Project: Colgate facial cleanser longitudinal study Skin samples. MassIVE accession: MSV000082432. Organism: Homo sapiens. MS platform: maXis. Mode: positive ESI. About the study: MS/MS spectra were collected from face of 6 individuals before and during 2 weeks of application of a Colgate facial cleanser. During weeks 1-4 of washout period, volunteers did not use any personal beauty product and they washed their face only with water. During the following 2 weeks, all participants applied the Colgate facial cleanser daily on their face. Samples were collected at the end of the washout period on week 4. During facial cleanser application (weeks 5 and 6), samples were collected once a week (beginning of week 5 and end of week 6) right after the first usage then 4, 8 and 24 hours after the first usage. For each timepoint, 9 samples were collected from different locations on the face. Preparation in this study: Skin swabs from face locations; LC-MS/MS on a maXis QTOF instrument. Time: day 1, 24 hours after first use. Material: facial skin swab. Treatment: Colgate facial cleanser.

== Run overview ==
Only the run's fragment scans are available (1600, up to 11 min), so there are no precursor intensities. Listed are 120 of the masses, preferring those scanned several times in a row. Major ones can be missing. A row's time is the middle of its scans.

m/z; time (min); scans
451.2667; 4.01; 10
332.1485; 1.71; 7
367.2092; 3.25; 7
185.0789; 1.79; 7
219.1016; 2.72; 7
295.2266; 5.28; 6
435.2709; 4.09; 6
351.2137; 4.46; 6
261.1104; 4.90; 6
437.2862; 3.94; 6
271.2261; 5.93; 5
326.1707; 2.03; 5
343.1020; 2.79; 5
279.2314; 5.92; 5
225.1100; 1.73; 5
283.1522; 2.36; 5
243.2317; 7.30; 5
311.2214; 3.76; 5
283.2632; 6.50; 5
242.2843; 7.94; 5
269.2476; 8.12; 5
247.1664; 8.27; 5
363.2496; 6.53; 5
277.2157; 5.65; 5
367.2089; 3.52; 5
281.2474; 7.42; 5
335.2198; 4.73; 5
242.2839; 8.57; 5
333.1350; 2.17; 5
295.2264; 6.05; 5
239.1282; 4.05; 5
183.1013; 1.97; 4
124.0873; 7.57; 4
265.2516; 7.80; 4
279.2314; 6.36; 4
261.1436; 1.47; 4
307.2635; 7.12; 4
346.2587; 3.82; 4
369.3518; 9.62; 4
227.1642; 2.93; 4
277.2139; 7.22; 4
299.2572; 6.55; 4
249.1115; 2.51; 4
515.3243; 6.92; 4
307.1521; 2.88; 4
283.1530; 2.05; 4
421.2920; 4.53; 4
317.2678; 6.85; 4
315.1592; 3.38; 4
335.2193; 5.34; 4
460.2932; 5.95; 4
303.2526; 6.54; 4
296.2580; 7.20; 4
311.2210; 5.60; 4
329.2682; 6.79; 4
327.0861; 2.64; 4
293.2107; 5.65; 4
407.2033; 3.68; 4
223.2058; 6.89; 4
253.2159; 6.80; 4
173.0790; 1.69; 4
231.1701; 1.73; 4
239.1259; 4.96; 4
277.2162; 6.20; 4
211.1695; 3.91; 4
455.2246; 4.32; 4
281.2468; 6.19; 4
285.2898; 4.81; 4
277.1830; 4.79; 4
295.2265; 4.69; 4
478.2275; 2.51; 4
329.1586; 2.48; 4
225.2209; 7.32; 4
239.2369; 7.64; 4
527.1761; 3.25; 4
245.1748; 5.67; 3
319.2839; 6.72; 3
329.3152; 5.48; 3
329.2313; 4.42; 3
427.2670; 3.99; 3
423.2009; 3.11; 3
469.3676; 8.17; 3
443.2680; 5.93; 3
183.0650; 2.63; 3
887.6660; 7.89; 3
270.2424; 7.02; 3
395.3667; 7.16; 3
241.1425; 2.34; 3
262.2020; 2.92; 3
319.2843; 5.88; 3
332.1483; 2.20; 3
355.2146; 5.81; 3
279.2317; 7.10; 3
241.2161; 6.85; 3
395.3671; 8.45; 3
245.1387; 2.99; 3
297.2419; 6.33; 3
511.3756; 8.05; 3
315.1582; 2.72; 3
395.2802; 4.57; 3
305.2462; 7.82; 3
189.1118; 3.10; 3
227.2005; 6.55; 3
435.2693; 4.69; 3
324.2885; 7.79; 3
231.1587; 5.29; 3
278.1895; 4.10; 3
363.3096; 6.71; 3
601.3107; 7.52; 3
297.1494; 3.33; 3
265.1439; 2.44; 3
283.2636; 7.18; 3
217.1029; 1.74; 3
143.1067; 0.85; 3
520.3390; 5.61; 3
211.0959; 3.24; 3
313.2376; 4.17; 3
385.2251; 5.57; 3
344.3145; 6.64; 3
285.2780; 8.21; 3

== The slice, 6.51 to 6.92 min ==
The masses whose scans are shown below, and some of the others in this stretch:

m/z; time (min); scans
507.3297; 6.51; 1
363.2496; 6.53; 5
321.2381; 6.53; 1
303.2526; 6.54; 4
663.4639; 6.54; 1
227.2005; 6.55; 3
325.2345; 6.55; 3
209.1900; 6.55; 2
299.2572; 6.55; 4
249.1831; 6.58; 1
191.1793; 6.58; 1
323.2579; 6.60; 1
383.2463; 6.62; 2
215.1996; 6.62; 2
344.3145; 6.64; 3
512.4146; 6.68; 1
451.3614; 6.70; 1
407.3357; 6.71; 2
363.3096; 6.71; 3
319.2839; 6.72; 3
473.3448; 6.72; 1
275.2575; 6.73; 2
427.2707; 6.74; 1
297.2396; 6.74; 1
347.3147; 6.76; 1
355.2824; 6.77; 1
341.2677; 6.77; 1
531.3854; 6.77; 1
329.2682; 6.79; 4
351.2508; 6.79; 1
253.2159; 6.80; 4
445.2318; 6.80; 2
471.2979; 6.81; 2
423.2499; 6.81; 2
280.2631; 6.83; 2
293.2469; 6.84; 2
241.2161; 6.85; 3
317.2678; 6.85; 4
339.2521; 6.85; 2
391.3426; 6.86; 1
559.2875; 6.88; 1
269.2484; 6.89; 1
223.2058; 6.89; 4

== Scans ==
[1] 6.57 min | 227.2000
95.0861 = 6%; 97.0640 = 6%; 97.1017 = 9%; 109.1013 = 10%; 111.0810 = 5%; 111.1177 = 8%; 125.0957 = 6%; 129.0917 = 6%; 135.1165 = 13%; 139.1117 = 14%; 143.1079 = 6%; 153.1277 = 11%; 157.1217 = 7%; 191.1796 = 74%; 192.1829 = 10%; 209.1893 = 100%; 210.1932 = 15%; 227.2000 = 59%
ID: Tentatively delta-Tetradecalactone, CCCCCCCCCC1CCCC(=O)O1 or a related isomer (C14H26O2, [M+H]+). Likely class: Lactones.
Chance of each structure for C14H26O2 [M+H]+: delta-Tetradecalactone, CCCCCCCCCC1CCCC(=O)O1 (0.36); gamma-Tetradecalactone, CCCCCCCCCCC1CCC(=O)O1 (0.07); 8-heptyloxocan-2-one, CCCCCCCC1CCCCCC(=O)O1 (0.04); none of these (0.53)
Annotated peaks: m/z 95.0861 C7H11+; m/z 97.0640 C6H9O+; m/z 97.1017 C7H13+; m/z 109.1013 C8H13+; m/z 111.0810 C7H11O+; m/z 111.1177 C8H15+; m/z 125.0957 C8H13O+; m/z 129.0917 C7H13O2+ (C7H14 lost); m/z 139.1117 C9H15O+ (C5H12O lost); m/z 153.1277 C10H17O+ (C4H10O lost); m/z 157.1217 C9H17O2+ (C5H10 lost); m/z 191.1796 C14H23+ (2 H2O lost); m/z 209.1893 C14H25O+ (H2O lost); m/z 227.2000 C14H27O2+ (precursor)

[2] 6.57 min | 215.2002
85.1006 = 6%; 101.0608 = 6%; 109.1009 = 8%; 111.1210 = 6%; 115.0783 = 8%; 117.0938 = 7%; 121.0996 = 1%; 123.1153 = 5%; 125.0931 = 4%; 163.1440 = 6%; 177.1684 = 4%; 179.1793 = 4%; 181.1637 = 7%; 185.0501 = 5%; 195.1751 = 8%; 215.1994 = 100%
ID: Ion C13H27O2+, likely [M+H]+ of C13H26O2; structure open.

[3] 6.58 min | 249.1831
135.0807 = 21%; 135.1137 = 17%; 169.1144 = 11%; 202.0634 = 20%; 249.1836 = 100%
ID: Appears at about the same time as scan 1, and the two masses fit one molecule, C14H26O2, as [M+H]+ there and [M+Na]+ here. The ion is then C14H26NaO2+.

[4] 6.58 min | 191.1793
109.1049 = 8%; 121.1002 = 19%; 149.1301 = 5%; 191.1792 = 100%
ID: Appears at about the same time as scan 1, and the two masses fit one molecule, C14H26O2, as [M+H]+ there and [M+H-2H2O]+ here. That would make the ion C14H23+.
Annotated peaks: m/z 121.1002 C9H13+ (C5H10 lost); m/z 191.1792 C14H23+ (precursor)

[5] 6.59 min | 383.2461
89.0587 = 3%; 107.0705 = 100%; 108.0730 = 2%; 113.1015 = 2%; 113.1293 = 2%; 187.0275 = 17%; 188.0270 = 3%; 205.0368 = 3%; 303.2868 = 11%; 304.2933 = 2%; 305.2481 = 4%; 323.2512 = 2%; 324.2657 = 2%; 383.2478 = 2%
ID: Likely 2-(2-tetradecoxyethoxy)ethyl hydrogen sulfate, CCCCCCCCCCCCCCOCCOCCOS(=O)(=O)O or a close isomer (C18H38O6S, [M+H]+). Likely class: Organic sulfuric acids and derivatives.
Annotated peaks: m/z 107.0705 C4H11O3+; m/z 187.0275 C4H11O6S+; m/z 303.2868 C18H39O3+ (SO3 lost); m/z 383.2478 C18H39O6S+ (precursor)

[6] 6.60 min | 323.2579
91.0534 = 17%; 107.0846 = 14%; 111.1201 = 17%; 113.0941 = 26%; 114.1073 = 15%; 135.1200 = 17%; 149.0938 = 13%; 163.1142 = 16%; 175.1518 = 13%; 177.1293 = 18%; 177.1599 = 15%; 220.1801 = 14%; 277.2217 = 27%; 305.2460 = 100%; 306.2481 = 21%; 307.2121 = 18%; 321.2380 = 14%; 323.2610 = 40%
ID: Ion C20H35O3+, likely [M+H]+ of C20H34O3; structure open. Much of the strong signal is not assigned to this ion.

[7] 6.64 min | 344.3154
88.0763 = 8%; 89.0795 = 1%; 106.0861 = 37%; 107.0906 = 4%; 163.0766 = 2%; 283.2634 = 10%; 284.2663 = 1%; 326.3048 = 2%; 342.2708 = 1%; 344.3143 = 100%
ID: Likely N,N-bis(2-hydroxyethyl)hexadecanamide, CCCCCCCCCCCCCCCC(=O)N(CCO)CCO or a close isomer (C20H41NO3, [M+H]+). Likely class: Fatty Acyls.
Annotated peaks: m/z 88.0763 C4H10NO+; m/z 106.0861 C4H12NO2+; m/z 283.2634 C18H35O2+ (C2H7NO lost); m/z 326.3048 C20H40NO2+ (H2O lost); m/z 344.3143 C20H42NO3+ (precursor)

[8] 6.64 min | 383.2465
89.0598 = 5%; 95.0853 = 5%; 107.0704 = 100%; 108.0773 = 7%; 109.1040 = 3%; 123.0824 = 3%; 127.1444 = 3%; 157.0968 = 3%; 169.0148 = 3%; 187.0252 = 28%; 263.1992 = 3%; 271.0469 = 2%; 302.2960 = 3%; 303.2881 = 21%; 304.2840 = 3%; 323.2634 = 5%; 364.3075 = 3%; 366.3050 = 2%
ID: Tentatively 2-(2-tetradecoxyethoxy)ethyl hydrogen sulfate, CCCCCCCCCCCCCCOCCOCCOS(=O)(=O)O or a related isomer (C18H38O6S, [M+H]+). Likely class: Organic sulfuric acids and derivatives. This scan alone may not settle the call.
Annotated peaks: m/z 89.0598 C4H9O2+; m/z 95.0853 C7H11+; m/z 107.0704 C4H11O3+; m/z 303.2881 C18H39O3+ (SO3 lost)

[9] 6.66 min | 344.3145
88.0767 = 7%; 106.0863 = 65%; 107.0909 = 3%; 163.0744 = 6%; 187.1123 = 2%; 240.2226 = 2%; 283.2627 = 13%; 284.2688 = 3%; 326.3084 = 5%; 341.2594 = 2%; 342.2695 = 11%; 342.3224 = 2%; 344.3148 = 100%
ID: Likely N,N-bis(2-hydroxyethyl)hexadecanamide, CCCCCCCCCCCCCCCC(=O)N(CCO)CCO or a close isomer (C20H41NO3, [M+H]+).
Annotated peaks: m/z 88.0767 C4H10NO+; m/z 106.0863 C4H12NO2+; m/z 283.2627 C18H35O2+ (C2H7NO lost); m/z 344.3148 C20H42NO3+ (precursor)

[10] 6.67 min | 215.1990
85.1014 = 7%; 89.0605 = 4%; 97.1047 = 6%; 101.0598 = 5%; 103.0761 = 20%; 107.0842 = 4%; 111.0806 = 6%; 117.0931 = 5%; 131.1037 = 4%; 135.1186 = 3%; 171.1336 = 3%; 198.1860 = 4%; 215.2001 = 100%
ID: Ion C13H27O2+, likely [M+H]+ of C13H26O2; structure open.
Chance of each structure for C13H26O2 [M+H]+: Methyl laurate, CCCCCCCCCCCC(=O)OC (0.43); Ethyl undecanoate, CCCCCCCCCCC(=O)OCC (0.13); none of these (0.44)
Annotated peaks: m/z 85.1014 C6H13+; m/z 101.0598 C5H9O2+; m/z 103.0761 C5H11O2+; m/z 107.0842 C8H11+; m/z 111.0806 C7H11O+; m/z 215.2001 C13H27O2+ (precursor)

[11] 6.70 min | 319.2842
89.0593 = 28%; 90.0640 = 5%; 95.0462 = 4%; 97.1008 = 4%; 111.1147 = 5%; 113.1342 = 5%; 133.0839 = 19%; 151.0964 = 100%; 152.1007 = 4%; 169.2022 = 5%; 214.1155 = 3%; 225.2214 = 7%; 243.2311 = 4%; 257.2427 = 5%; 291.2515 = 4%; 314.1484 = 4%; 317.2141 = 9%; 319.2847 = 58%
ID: Ion C18H39O4+, likely [M+H]+ of C18H38O4; structure open. This scan alone may not settle the call.
Annotated peaks: m/z 151.0964 C6H15O4+; m/z 225.2214 C15H29O+; m/z 319.2847 C18H39O4+ (precursor)

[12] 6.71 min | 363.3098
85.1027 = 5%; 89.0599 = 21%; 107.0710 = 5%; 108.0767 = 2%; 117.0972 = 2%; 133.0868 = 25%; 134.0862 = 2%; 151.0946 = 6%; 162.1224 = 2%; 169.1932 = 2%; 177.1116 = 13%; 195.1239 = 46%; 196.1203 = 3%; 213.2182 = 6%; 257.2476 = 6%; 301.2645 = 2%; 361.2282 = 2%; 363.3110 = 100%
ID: C20H42O5, [M+H]+: 3,6,9,12-Tetraoxatetracosan-1-ol or an isomer (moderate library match). CCCCCCCCCCCCOCCOCCOCCOCCO Chain, branch and double-bond positions are not determined.
Annotated peaks: m/z 195.1239 C8H19O5+; m/z 257.2476 C16H33O2+; m/z 363.3110 C20H43O5+ (precursor)

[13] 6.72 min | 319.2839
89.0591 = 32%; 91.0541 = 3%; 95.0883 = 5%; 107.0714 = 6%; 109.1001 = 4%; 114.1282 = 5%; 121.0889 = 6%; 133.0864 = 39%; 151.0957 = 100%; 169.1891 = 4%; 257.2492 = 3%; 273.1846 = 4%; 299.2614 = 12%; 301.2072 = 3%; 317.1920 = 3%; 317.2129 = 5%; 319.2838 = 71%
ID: Composition C18H39O4+; not identified further. Possibly formed in the source.
Annotated peaks: m/z 107.0714 C4H11O3+; m/z 151.0957 C6H15O4+; m/z 319.2838 C18H39O4+ (precursor)

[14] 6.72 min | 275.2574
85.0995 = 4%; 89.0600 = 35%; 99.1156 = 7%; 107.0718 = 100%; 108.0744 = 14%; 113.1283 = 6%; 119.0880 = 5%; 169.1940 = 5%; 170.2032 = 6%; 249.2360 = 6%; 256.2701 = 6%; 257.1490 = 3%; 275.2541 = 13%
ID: Composition C16H35O3+; not identified further. This scan alone may not settle the call. Much of the strong signal is not assigned to this ion.

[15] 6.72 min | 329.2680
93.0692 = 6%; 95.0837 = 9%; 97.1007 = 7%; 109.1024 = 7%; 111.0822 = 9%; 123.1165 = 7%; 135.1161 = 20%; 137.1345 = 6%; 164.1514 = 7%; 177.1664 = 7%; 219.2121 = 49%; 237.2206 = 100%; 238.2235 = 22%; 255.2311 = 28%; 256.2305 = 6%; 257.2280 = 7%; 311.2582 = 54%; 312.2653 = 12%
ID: Composition C19H37O4+; not identified further.
Annotated peaks: m/z 93.0692 C7H9+; m/z 97.1007 C7H13+; m/z 123.1165 C9H15+; m/z 135.1161 C10H15+; m/z 219.2121 C16H27+; m/z 237.2206 C16H29O+ (C3H8O3 lost); m/z 255.2311 C16H31O2+ (C3H6O2 lost); m/z 257.2280 C19H29+; m/z 311.2582 C19H35O3+ (H2O lost)

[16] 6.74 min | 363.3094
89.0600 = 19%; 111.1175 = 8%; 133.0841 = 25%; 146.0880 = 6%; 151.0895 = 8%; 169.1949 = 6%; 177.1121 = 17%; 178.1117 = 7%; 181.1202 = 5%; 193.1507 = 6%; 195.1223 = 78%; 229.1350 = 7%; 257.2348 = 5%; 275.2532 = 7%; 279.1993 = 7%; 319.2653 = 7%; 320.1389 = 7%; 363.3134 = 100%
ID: Fragments with one fitting formula: 169.1949 C12H25+, 111.1175 C8H15+, 89.0600 C4H9O2+. Possible markers: 89.0600 (polyethylene glycol unit). No formula scored well. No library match.

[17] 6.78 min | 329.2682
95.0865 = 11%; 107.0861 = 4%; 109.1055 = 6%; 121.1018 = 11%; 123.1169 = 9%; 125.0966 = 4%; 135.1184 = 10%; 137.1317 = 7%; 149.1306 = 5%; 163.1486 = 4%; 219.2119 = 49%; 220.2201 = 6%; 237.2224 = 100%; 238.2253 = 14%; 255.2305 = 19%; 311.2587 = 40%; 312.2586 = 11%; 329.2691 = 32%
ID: Composition C19H37O4+; not identified further.
Annotated peaks: m/z 95.0865 C7H11+; m/z 107.0861 C8H11+; m/z 121.1018 C9H13+; m/z 123.1169 C9H15+; m/z 125.0966 C8H13O+; m/z 137.1317 C10H17+; m/z 163.1486 C12H19+; m/z 219.2119 C16H27+; m/z 237.2224 C16H29O+ (C3H8O3 lost); m/z 255.2305 C16H31O2+ (C3H6O2 lost); m/z 311.2587 C19H35O3+ (H2O lost); m/z 329.2691 C19H37O4+ (precursor)

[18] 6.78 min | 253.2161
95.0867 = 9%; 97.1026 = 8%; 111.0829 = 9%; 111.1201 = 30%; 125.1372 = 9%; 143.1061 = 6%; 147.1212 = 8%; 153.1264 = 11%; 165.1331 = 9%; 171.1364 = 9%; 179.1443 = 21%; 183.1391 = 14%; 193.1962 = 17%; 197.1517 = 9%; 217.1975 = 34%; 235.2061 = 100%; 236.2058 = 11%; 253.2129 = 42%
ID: Composition C16H29O2+; not identified further.
Annotated peaks: m/z 95.0867 C7H11+; m/z 143.1061 C8H15O2+; m/z 153.1264 C10H17O+; m/z 171.1364 C10H19O2+ (C6H10 lost); m/z 183.1391 C11H19O2+ (C5H10 lost); m/z 193.1962 C14H25+ (C2H4O2 lost); m/z 197.1517 C12H21O2+ (C4H8 lost); m/z 235.2061 C16H27O+ (H2O lost); m/z 253.2129 C16H29O2+ (precursor)

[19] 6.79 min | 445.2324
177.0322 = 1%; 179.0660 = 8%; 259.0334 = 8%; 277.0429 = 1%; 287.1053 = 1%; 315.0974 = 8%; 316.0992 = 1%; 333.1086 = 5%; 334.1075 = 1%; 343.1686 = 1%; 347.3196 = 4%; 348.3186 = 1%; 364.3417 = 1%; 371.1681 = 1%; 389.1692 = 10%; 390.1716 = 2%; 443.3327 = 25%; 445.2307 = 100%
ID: Best ion formula, uncertain: C20H39NaO7P+.

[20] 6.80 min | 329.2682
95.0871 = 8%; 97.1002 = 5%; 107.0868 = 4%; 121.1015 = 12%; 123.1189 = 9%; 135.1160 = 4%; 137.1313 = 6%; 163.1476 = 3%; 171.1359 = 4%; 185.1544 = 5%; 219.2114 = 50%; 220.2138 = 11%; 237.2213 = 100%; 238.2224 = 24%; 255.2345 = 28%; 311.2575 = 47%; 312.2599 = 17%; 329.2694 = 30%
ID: Likely the lipid MG 16:1 (C19H36O4, [M+H]+).
Annotated peaks: m/z 97.1002 C7H13+; m/z 121.1015 C9H13+; m/z 135.1160 C10H15+; m/z 137.1313 C10H17+; m/z 185.1544 C11H21O2+; m/z 219.2114 C16H27+; m/z 237.2213 C16H29O+ (C3H8O3 lost); m/z 311.2575 C19H35O3+ (H2O lost); m/z 329.2694 C19H37O4+ (precursor)

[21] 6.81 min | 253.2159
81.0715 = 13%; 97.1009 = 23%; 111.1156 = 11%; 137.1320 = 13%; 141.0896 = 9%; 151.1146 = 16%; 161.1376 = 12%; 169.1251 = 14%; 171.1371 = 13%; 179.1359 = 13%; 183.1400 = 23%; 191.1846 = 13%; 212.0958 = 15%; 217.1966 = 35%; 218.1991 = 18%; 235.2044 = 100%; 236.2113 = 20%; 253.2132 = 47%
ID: Ion C16H29O2+, likely [M+H]+ of C16H28O2; structure open.
Chance of each structure for C16H28O2 [M+H]+: 5-[3-(2,4-diethylcyclopentyl)propyl]oxolan-2-one, CCC1CC(CC)C(CCCC2CCC(=O)O2)C1 (0.14); 3-cyclohexyl-4,4-dimethyl-6-propan-2-yloxan-2-one, CC(C)C1CC(C)(C)C(C2CCCCC2)C(=O)O1 (0.04); none of these (0.82)
Annotated peaks: m/z 97.1009 C7H13+; m/z 111.1156 C8H15+; m/z 137.1320 C10H17+; m/z 141.0896 C8H13O2+; m/z 171.1371 C10H19O2+ (C6H10 lost); m/z 235.2044 C16H27O+ (H2O lost); m/z 253.2132 C16H29O2+ (precursor)

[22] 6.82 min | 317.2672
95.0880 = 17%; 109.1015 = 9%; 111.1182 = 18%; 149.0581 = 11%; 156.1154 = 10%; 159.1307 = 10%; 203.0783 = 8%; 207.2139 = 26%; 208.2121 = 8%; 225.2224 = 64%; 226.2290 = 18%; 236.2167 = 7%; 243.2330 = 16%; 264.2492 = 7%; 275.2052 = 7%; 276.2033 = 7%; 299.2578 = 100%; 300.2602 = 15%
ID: A weak lead: MG 15:0, C18H36O4, [M+H]+. This scan alone may not settle the call.
Annotated peaks: m/z 109.1015 C8H13+; m/z 225.2224 C15H29O+ (C3H8O3 lost); m/z 243.2330 C15H31O2+ (C3H6O2 lost); m/z 299.2578 C18H35O3+ (H2O lost)

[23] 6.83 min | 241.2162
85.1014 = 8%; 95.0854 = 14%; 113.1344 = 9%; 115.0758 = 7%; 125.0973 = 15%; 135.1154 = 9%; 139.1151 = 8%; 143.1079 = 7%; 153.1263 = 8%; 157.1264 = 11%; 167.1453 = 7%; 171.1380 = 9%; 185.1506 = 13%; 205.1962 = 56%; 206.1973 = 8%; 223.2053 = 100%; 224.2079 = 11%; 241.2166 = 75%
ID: Ion C15H29O2+, likely [M+H]+ of C15H28O2; structure open.
Annotated peaks: m/z 85.1014 C6H13+; m/z 95.0854 C7H11+; m/z 115.0758 C6H11O2+; m/z 153.1263 C10H17O+ (C5H12O lost); m/z 171.1380 C10H19O2+ (C5H10 lost); m/z 205.1962 C15H25+ (2 H2O lost); m/z 223.2053 C15H27O+ (H2O lost); m/z 241.2166 C15H29O2+ (precursor)

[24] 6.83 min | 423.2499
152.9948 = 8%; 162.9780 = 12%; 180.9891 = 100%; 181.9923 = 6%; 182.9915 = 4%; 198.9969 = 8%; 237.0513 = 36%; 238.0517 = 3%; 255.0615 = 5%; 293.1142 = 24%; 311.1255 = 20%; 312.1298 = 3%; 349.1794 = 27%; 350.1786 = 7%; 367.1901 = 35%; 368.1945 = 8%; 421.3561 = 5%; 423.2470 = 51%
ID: [M+H]+ of C20H39O7P, probably dibutyl 2-dibutoxyphosphorylbutanedioate, CCCCOC(=O)CC(C(=O)OCCCC)P(=O)(OCCCC)OCCCC.
Chance of each structure for C20H39O7P [M+H]+: dibutyl 2-dibutoxyphosphorylbutanedioate, CCCCOC(=O)CC(C(=O)OCCCC)P(=O)(OCCCC)OCCCC (0.75); none of these (0.25)
Annotated peaks: m/z 152.9948 C3H6O5P+; m/z 162.9780 C4H4O5P+; m/z 180.9891 C4H6O6P+; m/z 237.0513 C8H14O6P+; m/z 255.0615 C8H16O7P+; m/z 293.1142 C12H22O6P+; m/z 311.1255 C12H24O7P+; m/z 349.1794 C16H30O6P+ (C4H10O lost); m/z 367.1901 C16H32O7P+ (C4H8 lost); m/z 423.2470 C20H40O7P+ (precursor)

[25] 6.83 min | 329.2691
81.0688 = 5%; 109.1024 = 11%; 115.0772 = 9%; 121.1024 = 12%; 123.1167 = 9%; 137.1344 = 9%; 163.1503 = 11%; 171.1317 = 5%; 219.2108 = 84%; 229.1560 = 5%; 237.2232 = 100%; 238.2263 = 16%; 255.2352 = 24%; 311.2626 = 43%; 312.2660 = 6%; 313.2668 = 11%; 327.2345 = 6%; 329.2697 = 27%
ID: Composition C19H37O4+; not identified further. This scan alone may not settle the call.

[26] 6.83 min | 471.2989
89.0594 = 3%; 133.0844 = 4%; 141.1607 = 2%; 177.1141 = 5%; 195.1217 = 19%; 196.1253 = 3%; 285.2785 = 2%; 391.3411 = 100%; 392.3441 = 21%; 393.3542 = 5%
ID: Likely CCCCCCCCCCCCCCOCCOCCOCCOCCOS(=O)(=O)O or a close isomer (C22H46O8S, [M+H]+).
Annotated peaks: m/z 133.0844 C6H13O3+; m/z 195.1217 C8H19O5+; m/z 391.3411 C22H47O5+ (SO3 lost)

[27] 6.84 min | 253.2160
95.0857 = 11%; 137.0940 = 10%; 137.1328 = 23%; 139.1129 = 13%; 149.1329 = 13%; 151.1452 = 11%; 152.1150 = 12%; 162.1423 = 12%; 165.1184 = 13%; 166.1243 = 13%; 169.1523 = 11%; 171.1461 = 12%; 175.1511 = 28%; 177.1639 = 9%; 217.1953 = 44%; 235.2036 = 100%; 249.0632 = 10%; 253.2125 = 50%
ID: Mass differences fit 2 H2O to 217.1953. Formula candidates: C16H29O2+ 0.91. The first would be C16H28O2 as [M+H]+. Assuming C16H29O2+: assigned ions: 235.2036 C16H27O+, 217.1953 C16H25+, 177.1639 C13H21+, 149.1329 C11H17+, 139.1129 C9H15O+, 137.1328 C10H17+, 95.0857 C7H11+. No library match.

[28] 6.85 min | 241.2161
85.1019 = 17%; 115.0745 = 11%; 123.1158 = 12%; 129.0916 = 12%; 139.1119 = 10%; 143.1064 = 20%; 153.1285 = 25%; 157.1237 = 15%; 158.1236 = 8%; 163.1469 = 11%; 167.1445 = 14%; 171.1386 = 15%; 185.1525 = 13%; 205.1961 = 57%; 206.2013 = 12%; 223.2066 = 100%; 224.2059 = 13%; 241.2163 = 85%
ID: Ion C15H29O2+, likely [M+H]+ of C15H28O2; structure open.
Annotated peaks: m/z 85.1019 C6H13+; m/z 115.0745 C6H11O2+; m/z 123.1158 C9H15+; m/z 129.0916 C7H13O2+; m/z 139.1119 C9H15O+; m/z 143.1064 C8H15O2+ (C7H14 lost); m/z 163.1469 C12H19+; m/z 171.1386 C10H19O2+ (C5H10 lost); m/z 185.1525 C11H21O2+ (C4H8 lost); m/z 205.1961 C15H25+ (2 H2O lost); m/z 223.2066 C15H27O+ (H2O lost); m/z 241.2163 C15H29O2+ (precursor)

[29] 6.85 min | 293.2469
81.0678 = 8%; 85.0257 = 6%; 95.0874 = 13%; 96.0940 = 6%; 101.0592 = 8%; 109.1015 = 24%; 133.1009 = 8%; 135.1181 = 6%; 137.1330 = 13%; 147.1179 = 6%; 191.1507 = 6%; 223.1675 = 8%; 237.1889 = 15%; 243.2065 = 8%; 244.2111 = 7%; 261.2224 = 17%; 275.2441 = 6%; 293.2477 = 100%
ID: A weak lead: FA 18:3 methyl ester, C19H32O2, [M+H]+.

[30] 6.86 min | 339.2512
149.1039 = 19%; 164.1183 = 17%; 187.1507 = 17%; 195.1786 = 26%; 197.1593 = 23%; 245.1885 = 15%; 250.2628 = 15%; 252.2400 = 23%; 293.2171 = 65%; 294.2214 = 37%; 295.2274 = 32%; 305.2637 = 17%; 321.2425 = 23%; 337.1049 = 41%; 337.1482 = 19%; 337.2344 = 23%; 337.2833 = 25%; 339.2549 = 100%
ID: Elutes with scan 22, and together they fit one molecule, C18H36O4, as [M+H]+ there and [M+Na]+ here. Without that clue: Composition C20H35O4+; not identified further. This scan alone may not settle the call.

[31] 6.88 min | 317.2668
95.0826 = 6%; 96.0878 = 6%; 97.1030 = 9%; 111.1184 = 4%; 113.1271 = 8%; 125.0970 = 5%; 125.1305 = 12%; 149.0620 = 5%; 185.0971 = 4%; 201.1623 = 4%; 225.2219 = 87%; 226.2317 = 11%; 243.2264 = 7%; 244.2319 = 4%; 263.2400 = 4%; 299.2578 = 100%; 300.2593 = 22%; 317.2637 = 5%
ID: A weak lead: MG 15:0, C18H36O4, [M+H]+. This scan alone may not settle the call.
Annotated peaks: m/z 125.0970 C8H13O+; m/z 201.1623 C15H21+; m/z 225.2219 C15H29O+ (C3H8O3 lost); m/z 299.2578 C18H35O3+ (H2O lost)

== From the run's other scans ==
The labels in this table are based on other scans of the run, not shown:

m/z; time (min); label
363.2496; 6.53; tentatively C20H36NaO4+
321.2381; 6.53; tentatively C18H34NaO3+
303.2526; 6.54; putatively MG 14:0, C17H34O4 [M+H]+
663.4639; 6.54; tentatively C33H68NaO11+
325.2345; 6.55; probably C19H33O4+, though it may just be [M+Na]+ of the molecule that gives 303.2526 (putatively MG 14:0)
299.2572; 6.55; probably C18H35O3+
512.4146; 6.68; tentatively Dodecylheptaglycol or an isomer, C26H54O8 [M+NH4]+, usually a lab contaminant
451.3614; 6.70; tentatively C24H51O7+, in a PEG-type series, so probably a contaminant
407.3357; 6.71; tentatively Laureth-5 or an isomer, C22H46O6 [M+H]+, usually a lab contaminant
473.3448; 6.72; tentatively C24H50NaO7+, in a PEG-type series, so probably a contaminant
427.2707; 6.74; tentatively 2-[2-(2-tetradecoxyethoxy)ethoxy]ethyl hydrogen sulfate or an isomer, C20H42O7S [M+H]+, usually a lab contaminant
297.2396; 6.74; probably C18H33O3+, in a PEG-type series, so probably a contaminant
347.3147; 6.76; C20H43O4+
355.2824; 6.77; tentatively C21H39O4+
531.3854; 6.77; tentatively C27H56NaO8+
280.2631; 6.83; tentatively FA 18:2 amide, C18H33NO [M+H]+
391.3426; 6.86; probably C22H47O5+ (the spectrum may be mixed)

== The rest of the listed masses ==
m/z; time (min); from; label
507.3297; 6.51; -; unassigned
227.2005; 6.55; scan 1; tentatively delta-Tetradecalactone or an isomer, C14H26O2 [M+H]+
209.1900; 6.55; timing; probably [M+H-H2O]+ of the molecule that gives 227.2005 (tentatively delta-Tetradecalactone or an isomer)
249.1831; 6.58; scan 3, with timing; probably [M+Na]+ of the molecule that gives 227.2005 (tentatively delta-Tetradecalactone or an isomer)
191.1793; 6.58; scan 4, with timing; probably [M+H-2H2O]+ of the molecule that gives 227.2005 (tentatively delta-Tetradecalactone or an isomer)
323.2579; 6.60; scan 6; probably C20H34O3 [M+H]+ (the spectrum may be mixed)
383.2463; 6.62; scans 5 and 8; likely 2-(2-tetradecoxyethoxy)ethyl hydrogen sulfate or an isomer, C18H38O6S [M+H]+, usually a lab contaminant
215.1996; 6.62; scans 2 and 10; probably C13H26O2 [M+H]+
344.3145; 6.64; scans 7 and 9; likely N,N-bis(2-hydroxyethyl)hexadecanamide or an isomer, C20H41NO3 [M+H]+, usually a lab contaminant
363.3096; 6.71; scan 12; tentatively 3,6,9,12-Tetraoxatetracosan-1-ol or an isomer, C20H42O5 [M+H]+, usually a lab contaminant
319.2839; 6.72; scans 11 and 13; probably C18H38O4 [M+H]+, in a PEG-type series, so probably a contaminant
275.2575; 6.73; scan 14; probably C16H35O3+ (the spectrum may be mixed), in a PEG-type series, so probably a contaminant
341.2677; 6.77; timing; probably [M+Na]+ of the molecule that gives 319.2839 (C18H38O4), in a PEG-type series, so probably a contaminant
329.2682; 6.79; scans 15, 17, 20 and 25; likely MG 16:1, C19H36O4 [M+H]+
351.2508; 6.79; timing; probably [M+Na]+ of the molecule that gives 329.2682 (likely MG 16:1)
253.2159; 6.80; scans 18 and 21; probably C16H28O2 [M+H]+
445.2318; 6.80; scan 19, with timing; probably [M+Na]+ of the molecule that gives 423.2499 (likely dibutyl 2-dibutoxyphosphorylbutanedioate), usually a lab contaminant
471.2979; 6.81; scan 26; likely CCCCCCCCCCCCCCOCCOCCOCCOCCOS(=O)(=O)O or an isomer, C22H46O8S [M+H]+, usually a lab contaminant
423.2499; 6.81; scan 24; likely dibutyl 2-dibutoxyphosphorylbutanedioate, C20H39O7P [M+H]+, usually a lab contaminant
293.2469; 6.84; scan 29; tentatively FA 18:3 methyl ester, C19H32O2 [M+H]+
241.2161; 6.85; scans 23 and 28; probably C15H28O2 [M+H]+
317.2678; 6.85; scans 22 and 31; tentatively MG 15:0, C18H36O4 [M+H]+
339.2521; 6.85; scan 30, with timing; probably C20H35O4+, though it may just be [M+Na]+ of the molecule that gives 317.2678 (tentatively MG 15:0)
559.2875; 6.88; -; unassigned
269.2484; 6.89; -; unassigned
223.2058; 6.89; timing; probably [M+H-H2O]+ of the molecule that gives 241.2161 (C15H28O2)

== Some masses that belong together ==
- At 6.55 min, 4 masses probably come from one molecule, tentatively delta-Tetradecalactone or an isomer (C14H26O2): 227.2005 [M+H]+, 249.1831 [M+Na]+, 209.1900 [M+H-H2O]+ and 191.1793 [M+H-2H2O]+.
- At 6.72 min, 2 masses probably come from one molecule, C18H38O4, in a PEG-type series, so probably a contaminant: 319.2839 [M+H]+ and 341.2677 [M+Na]+.
- At 6.79 min, 2 masses probably come from one molecule, likely MG 16:1 (C19H36O4): 329.2682 [M+H]+ and 351.2508 [M+Na]+.
- At 6.81 min, 2 masses probably come from one molecule, likely dibutyl 2-dibutoxyphosphorylbutanedioate (C20H39O7P), usually a lab contaminant: 423.2499 [M+H]+ and 445.2318 [M+Na]+.
- At 6.85 min, 2 masses probably come from one molecule, C15H28O2: 241.2161 [M+H]+ and 223.2058 [M+H-H2O]+.